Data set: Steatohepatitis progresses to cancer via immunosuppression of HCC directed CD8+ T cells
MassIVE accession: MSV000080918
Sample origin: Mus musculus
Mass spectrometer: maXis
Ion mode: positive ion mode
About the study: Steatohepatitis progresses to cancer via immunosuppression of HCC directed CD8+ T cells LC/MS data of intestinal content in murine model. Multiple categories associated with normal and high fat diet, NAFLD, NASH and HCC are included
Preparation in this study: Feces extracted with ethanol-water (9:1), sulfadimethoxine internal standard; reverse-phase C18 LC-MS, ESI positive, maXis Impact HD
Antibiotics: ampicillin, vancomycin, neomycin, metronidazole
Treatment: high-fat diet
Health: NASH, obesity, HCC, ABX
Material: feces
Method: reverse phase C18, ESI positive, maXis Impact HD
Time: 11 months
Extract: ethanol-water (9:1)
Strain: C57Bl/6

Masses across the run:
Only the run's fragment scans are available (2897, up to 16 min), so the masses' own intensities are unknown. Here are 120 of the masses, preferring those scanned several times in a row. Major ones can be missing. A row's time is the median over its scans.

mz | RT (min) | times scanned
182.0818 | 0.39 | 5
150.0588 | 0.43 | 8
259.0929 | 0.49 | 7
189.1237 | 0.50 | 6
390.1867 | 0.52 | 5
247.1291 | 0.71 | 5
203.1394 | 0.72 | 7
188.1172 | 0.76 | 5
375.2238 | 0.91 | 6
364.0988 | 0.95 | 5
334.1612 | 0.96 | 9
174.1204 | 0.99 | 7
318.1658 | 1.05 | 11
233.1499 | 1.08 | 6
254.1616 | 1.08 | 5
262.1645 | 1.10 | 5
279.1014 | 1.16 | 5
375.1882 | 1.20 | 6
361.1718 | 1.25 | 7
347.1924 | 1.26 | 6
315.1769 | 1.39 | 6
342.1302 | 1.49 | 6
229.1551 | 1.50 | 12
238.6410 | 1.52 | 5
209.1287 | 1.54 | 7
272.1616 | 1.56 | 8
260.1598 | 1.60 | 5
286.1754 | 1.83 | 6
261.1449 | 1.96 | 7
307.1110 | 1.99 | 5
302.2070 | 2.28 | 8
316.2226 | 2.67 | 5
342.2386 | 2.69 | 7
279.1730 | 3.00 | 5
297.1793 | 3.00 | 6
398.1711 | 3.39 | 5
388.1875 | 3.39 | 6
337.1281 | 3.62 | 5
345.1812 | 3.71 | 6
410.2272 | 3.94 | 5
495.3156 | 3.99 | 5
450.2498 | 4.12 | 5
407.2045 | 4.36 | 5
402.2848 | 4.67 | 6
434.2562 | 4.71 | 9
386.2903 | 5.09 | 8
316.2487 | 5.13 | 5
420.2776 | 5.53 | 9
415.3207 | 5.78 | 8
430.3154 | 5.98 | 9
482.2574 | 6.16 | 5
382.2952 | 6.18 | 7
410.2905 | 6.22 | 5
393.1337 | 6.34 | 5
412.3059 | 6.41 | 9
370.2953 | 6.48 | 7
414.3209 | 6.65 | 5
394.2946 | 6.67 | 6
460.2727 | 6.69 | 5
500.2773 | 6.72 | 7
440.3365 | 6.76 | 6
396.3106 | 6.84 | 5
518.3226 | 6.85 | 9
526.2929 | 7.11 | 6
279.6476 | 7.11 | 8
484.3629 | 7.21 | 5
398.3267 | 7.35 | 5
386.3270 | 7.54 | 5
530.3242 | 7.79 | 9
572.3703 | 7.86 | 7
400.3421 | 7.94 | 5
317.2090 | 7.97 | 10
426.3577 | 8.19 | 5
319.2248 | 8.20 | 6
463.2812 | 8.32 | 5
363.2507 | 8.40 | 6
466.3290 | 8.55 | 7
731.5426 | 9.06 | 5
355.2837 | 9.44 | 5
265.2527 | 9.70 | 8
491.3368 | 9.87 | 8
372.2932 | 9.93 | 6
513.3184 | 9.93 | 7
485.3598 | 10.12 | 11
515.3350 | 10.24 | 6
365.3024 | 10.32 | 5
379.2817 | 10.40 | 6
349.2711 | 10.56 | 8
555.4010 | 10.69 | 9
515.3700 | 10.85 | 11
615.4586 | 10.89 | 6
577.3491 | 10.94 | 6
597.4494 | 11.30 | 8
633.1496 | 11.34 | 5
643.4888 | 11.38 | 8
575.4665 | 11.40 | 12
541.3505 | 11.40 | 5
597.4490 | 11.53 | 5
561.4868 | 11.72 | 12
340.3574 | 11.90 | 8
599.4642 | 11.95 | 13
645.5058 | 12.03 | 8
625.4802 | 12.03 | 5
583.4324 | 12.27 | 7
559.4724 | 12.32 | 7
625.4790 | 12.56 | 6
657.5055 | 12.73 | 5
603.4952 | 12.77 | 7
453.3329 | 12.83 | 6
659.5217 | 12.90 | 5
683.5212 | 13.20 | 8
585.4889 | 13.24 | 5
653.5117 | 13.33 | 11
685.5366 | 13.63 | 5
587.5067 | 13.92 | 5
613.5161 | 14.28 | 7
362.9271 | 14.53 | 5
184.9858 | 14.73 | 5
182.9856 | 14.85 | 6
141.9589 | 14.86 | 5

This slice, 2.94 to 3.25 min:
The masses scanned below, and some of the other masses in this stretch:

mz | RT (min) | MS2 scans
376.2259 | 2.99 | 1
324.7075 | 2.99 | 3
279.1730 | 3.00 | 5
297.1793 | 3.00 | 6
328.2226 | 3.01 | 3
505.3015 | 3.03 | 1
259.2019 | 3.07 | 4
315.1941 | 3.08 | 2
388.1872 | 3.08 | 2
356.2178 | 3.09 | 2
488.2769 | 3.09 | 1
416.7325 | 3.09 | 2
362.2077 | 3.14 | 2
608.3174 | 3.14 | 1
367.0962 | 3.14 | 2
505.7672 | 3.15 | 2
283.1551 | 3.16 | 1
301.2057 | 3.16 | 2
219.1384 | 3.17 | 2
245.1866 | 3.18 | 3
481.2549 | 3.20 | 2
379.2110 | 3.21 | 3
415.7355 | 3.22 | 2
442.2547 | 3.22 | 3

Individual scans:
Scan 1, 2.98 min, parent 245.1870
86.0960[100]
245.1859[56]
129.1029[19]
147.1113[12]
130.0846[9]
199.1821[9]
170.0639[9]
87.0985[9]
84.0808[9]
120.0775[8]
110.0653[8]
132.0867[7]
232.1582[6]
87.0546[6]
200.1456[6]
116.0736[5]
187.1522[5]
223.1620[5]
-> Fragments with one fitting formula: 86.0960 C5H12N+, 84.0808 C5H10N+. Possible markers: 86.0960 (leucine or isoleucine immonium).

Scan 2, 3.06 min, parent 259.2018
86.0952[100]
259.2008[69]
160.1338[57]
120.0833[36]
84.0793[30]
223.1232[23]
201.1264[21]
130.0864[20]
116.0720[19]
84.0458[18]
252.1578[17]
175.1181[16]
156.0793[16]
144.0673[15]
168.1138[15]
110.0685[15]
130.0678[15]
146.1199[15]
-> Composition C13H27N2O3+; not identified further. This scan alone may not settle the call.

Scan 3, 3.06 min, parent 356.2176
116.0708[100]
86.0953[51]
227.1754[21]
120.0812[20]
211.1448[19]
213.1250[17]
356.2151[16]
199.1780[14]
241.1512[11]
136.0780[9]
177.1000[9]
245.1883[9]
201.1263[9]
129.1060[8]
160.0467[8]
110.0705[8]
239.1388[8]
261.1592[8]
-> Ion formula probably C17H30N3O5+. This scan alone may not settle the call.
Peak formulas, by exact mass:
110.0705 C5H8N3+
116.0708 C5H10NO2+
120.0812 C8H10N+
211.1448 C11H19N2O2+
227.1754 C12H23N2O2+
239.1388 C12H19N2O3+
261.1592 C15H21N2O2+
356.2151 C17H30N3O5+ (precursor)

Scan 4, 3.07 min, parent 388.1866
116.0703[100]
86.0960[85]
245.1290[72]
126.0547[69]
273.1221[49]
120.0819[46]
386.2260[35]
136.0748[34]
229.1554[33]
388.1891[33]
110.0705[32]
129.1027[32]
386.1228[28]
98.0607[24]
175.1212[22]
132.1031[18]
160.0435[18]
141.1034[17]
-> Ion C20H26N3O5+, likely [M+H]+ of C20H25N3O5; structure open. This scan alone may not settle the call.
Peak formulas, by exact mass:
86.0960 C5H12N+
98.0607 C5H8NO+
110.0705 C5H8N3+
116.0703 C5H10NO2+
126.0547 C6H8NO2+
129.1027 C6H13N2O+
136.0748 C8H10NO+
229.1554 C11H21N2O3+
245.1290 C14H17N2O2+
388.1891 C20H26N3O5+ (precursor)
Structure candidates for C20H25N3O5 [M+H]+, most likely first:
O=CN1CCCC1C(=O)NC(Cc1ccccc1)C(=O)N1CCCC1C(=O)O (in silico): 18%
something else: 82%

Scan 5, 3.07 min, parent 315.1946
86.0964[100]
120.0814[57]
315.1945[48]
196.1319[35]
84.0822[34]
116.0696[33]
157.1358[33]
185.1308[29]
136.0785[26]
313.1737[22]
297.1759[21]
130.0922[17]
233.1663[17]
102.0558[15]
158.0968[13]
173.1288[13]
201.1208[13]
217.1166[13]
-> Fragments with one fitting formula: 86.0964 C5H12N+. Possible markers: 86.0964 (leucine or isoleucine immonium).

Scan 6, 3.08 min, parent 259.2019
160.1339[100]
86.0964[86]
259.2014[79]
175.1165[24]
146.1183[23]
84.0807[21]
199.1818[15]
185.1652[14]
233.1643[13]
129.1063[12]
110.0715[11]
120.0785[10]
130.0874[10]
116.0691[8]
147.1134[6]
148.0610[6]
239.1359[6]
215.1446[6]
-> Ion formula probably C13H27N2O3+. Class: Carboxylic acids and derivatives.
Peak formulas, by exact mass:
84.0807 C5H10N+
86.0964 C5H12N+
146.1183 C7H16NO2+
147.1134 C6H15N2O2+
160.1339 C8H18NO2+
185.1652 C10H21N2O+
259.2014 C13H27N2O3+ (precursor)

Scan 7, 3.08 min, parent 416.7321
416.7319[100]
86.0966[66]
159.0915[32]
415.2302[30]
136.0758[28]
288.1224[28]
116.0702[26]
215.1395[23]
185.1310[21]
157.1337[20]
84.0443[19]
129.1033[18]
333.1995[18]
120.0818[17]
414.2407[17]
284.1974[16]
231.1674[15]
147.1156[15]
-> Fragments with one fitting formula: 159.0915 C10H11N2+, 157.1337 C8H17N2O+, 136.0758 C8H10NO+, 116.0702 C5H10NO2+, 86.0966 C5H12N+, 84.0443 C4H6NO+. Possible markers: 159.0915 (tryptophan immonium), 136.0758 (tyrosine immonium), 86.0966 (leucine or isoleucine immonium).

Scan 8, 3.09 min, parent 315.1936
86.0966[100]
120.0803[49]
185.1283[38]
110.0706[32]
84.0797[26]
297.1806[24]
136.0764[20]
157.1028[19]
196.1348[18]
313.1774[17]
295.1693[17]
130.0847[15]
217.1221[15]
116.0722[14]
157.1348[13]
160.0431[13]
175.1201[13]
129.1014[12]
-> Fragments with one fitting formula: 86.0966 C5H12N+. Possible markers: 86.0966 (leucine or isoleucine immonium).

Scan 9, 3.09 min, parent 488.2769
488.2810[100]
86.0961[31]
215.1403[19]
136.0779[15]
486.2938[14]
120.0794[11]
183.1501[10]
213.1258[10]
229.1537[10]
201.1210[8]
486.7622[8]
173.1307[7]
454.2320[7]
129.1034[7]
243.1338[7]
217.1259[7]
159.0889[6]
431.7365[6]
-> Fragments with one fitting formula: 86.0961 C5H12N+. Possible markers: 86.0961 (leucine or isoleucine immonium).

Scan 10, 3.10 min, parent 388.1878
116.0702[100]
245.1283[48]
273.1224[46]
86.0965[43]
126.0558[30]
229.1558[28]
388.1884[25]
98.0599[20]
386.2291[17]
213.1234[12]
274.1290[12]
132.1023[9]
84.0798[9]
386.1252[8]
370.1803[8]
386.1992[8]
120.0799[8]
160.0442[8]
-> Ion C20H26N3O5+, likely [M+H]+ of C20H25N3O5; structure open. Class: Carboxylic acids and derivatives.
Peak formulas, by exact mass:
84.0798 C5H10N+
86.0965 C5H12N+
98.0599 C5H8NO+
116.0702 C5H10NO2+
120.0799 C8H10N+
126.0558 C6H8NO2+
132.1023 C6H14NO2+
213.1234 C10H17N2O3+
245.1283 C14H17N2O2+
388.1884 C20H26N3O5+ (precursor)
Structure candidates for C20H25N3O5 [M+H]+, most likely first:
O=CN1CCCC1C(=O)NC(Cc1ccccc1)C(=O)N1CCCC1C(=O)O (in silico): 20%
something else: 80%

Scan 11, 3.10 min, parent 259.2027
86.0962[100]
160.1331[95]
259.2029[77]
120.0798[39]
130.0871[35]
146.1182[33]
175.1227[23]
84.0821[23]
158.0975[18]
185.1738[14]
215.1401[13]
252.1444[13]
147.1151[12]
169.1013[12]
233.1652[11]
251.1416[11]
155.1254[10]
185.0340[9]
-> Fragments with one fitting formula: 160.1331 C8H18NO2+, 86.0962 C5H12N+. Possible markers: 86.0962 (leucine or isoleucine immonium).

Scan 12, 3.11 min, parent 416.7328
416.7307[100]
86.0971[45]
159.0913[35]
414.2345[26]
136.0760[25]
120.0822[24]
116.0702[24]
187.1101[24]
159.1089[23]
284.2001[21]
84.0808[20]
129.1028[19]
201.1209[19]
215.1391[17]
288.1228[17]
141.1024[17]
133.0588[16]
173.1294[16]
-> Fragments with one fitting formula: 159.0913 C10H11N2+, 141.1024 C7H13N2O+, 136.0760 C8H10NO+, 129.1028 C6H13N2O+, 116.0702 C5H10NO2+, 84.0808 C5H10N+. Possible markers: 159.0913 (tryptophan immonium), 136.0760 (tyrosine immonium), 84.0808 (lysine or pipecolate immonium).

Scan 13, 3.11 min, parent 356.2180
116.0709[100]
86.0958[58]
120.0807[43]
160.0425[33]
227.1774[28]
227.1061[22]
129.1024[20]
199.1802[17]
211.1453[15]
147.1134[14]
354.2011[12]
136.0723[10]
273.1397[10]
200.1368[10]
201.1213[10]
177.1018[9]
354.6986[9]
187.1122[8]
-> Ion C17H30N3O5+, likely [M+H]+ of C17H29N3O5; structure open. This scan alone may not settle the call.
Peak formulas, by exact mass:
86.0958 C5H12N+
116.0709 C5H10NO2+
120.0807 C8H10N+
129.1024 C6H13N2O+
136.0723 C3H10N3O3+
147.1134 C6H15N2O2+
177.1018 C10H13N2O+
187.1122 C13H15O+
199.1802 C11H23N2O+
227.1061 C15H15O2+
Structure candidates for C17H29N3O5 [M+H]+, most likely first:
CCCNC1OC1C(=O)NC(C(=O)N1CCCC1C(=O)O)C(C)CC: 11%
CCCNC(=O)C1OC1NC(C(=O)N1CCCC1C(=O)O)C(C)CC: 4%
something else: 85%

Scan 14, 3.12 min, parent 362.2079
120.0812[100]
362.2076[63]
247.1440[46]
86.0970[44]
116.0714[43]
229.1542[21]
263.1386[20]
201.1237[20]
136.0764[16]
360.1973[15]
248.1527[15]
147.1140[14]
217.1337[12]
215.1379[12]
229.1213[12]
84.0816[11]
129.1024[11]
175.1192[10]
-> Ion C19H28N3O4+, likely [M+H]+ of C19H27N3O4; structure open. This scan alone may not settle the call.
Peak formulas, by exact mass:
84.0816 C5H10N+
86.0970 C5H12N+
116.0714 C5H10NO2+
120.0812 C8H10N+
129.1024 C6H13N2O+
136.0764 C8H10NO+
201.1237 C9H17N2O3+
217.1337 C13H17N2O+
229.1213 C13H15N3O+•
229.1542 C11H21N2O3+
247.1440 C14H19N2O2+
248.1527 C14H20N2O2+•
263.1386 C14H19N2O3+
362.2076 C19H28N3O4+ (precursor)

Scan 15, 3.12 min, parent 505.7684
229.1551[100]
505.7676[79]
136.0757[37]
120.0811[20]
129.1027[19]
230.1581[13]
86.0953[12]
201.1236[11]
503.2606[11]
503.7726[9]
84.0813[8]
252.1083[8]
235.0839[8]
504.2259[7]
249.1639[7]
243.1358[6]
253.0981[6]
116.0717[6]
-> Fragments with one fitting formula: 136.0757 C8H10NO+, 129.1027 C6H13N2O+, 120.0811 C8H10N+. Possible markers: 136.0757 (tyrosine immonium), 120.0811 (phenylalanine immonium).

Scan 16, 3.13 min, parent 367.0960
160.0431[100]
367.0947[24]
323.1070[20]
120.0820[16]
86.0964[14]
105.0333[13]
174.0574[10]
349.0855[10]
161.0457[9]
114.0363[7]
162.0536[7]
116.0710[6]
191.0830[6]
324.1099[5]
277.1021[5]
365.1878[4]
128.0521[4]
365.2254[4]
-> Ion C16H19N2O6S+, likely [M+H]+ of C16H18N2O6S; structure open.
Peak formulas, by exact mass:
86.0964 C5H12N+
105.0333 C7H5O+
114.0363 C5H8NS+
116.0710 C5H10NO2+
128.0521 C6H10NS+
160.0431 C6H10NO2S+
174.0574 C7H12NO2S+
323.1070 C15H19N2O4S+
349.0855 C16H17N2O5S+
367.0947 C16H19N2O6S+ (precursor)
Structure candidates for C16H18N2O6S [M+H]+, most likely first:
CC1(C)SC(C(NC(=O)C(=O)c2ccccc2)C(=O)O)NC1C(=O)O (in silico): 15%
CC1(C)SC(C(=O)C(NC(=O)c2ccccc2)C(=O)O)NC1C(=O)O (in silico): 6%
something else: 79%

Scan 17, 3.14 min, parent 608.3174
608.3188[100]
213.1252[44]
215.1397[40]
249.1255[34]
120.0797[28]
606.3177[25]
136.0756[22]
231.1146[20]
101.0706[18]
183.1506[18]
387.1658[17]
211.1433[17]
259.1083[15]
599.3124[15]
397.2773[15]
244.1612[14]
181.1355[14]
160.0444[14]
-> Fragments with one fitting formula: 136.0756 C8H10NO+, 101.0706 C4H9N2O+. Possible markers: 136.0756 (tyrosine immonium).

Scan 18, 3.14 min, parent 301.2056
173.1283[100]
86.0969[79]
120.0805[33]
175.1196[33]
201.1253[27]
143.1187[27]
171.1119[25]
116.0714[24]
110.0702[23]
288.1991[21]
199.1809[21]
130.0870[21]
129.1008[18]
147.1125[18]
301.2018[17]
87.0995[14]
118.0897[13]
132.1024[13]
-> Unassigned.

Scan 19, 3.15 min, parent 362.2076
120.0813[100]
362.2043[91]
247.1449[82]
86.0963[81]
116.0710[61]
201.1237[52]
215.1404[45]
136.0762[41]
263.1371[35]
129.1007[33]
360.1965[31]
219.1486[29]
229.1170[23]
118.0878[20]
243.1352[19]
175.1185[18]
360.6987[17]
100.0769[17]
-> Fragments with one fitting formula: 136.0762 C8H10NO+, 116.0710 C5H10NO2+, 86.0963 C5H12N+. Possible markers: 136.0762 (tyrosine immonium), 86.0963 (leucine or isoleucine immonium).

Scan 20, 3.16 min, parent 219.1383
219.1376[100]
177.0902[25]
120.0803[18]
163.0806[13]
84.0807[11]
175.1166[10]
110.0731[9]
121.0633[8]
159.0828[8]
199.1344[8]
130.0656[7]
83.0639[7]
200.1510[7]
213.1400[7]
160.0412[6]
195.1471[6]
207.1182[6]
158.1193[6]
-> Fragments with one fitting formula: 84.0807 C5H10N+. Possible markers: 84.0807 (lysine or pipecolate immonium).

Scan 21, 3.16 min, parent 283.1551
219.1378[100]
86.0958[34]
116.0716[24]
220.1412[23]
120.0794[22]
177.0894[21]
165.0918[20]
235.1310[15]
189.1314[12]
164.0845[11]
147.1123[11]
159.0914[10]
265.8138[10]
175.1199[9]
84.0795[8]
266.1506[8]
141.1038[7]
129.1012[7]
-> Fragments with one fitting formula: 159.0914 C10H11N2+.

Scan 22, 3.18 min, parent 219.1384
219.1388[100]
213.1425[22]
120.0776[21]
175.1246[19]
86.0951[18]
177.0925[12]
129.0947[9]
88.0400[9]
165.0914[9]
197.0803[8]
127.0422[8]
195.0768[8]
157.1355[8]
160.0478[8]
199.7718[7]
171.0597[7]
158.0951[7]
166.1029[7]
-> Mass differences fit C3H6 to 177.0925. Fragments with one fitting formula: 165.0914 C10H13O2+.

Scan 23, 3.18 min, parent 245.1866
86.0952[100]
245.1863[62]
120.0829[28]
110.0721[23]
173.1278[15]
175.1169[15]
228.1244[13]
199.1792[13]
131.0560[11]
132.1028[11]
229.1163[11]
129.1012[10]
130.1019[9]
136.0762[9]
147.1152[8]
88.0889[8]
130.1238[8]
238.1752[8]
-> Composition C12H25N2O3+; not identified further. This scan alone may not settle the call.

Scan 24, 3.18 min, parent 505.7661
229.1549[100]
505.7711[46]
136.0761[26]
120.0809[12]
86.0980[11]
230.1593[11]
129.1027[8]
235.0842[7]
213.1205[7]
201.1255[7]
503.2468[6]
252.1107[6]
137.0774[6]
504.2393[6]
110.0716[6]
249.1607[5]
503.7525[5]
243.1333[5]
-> Fragments with one fitting formula: 136.0761 C8H10NO+, 129.1027 C6H13N2O+, 120.0809 C8H10N+, 110.0716 C5H8N3+. Possible markers: 136.0761 (tyrosine immonium).

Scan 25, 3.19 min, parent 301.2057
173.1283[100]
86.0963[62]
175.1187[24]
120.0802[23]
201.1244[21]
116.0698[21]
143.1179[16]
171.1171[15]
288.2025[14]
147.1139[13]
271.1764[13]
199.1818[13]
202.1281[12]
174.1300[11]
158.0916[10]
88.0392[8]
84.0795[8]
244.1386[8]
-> Fragments with one fitting formula: 143.1179 C7H15N2O+, 88.0392 C3H6NO2+, 86.0963 C5H12N+. Possible markers: 86.0963 (leucine or isoleucine immonium).

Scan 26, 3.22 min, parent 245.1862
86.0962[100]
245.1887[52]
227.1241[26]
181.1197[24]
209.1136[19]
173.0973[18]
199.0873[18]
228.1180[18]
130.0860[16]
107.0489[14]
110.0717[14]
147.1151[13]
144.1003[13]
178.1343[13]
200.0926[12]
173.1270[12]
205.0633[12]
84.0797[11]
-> Fragments with one fitting formula: 130.0860 C6H12NO2+, 86.0962 C5H12N+. Possible markers: 86.0962 (leucine or isoleucine immonium). Tentative formulas, best first: C12H25N2O3+ 0.45.

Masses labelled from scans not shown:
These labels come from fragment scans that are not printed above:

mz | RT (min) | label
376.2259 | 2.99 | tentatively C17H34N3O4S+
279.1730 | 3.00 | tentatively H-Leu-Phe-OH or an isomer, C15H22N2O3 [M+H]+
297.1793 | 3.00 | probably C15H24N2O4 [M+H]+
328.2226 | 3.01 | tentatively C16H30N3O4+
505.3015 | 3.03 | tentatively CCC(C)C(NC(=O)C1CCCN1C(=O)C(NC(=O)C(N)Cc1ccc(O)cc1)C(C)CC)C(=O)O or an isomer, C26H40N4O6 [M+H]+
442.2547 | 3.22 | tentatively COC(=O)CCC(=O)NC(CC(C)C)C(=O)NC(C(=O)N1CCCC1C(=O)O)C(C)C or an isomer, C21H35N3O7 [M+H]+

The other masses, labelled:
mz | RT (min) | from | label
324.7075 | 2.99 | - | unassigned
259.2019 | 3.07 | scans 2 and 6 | probably C13H27N2O3+
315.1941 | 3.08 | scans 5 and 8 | unassigned
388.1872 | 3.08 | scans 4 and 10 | probably C20H25N3O5 [M+H]+
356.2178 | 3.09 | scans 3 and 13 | probably C17H29N3O5 [M+H]+
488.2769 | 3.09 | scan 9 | unassigned
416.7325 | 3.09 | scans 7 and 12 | unassigned
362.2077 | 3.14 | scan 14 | probably C19H27N3O4 [M+H]+
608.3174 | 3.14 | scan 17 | unassigned
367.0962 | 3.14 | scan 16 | probably C16H18N2O6S [M+H]+
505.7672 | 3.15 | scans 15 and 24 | unassigned
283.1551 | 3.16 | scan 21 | unassigned
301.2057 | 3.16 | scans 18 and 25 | unassigned
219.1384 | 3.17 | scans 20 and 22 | unassigned
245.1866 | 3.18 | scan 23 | probably C12H25N2O3+
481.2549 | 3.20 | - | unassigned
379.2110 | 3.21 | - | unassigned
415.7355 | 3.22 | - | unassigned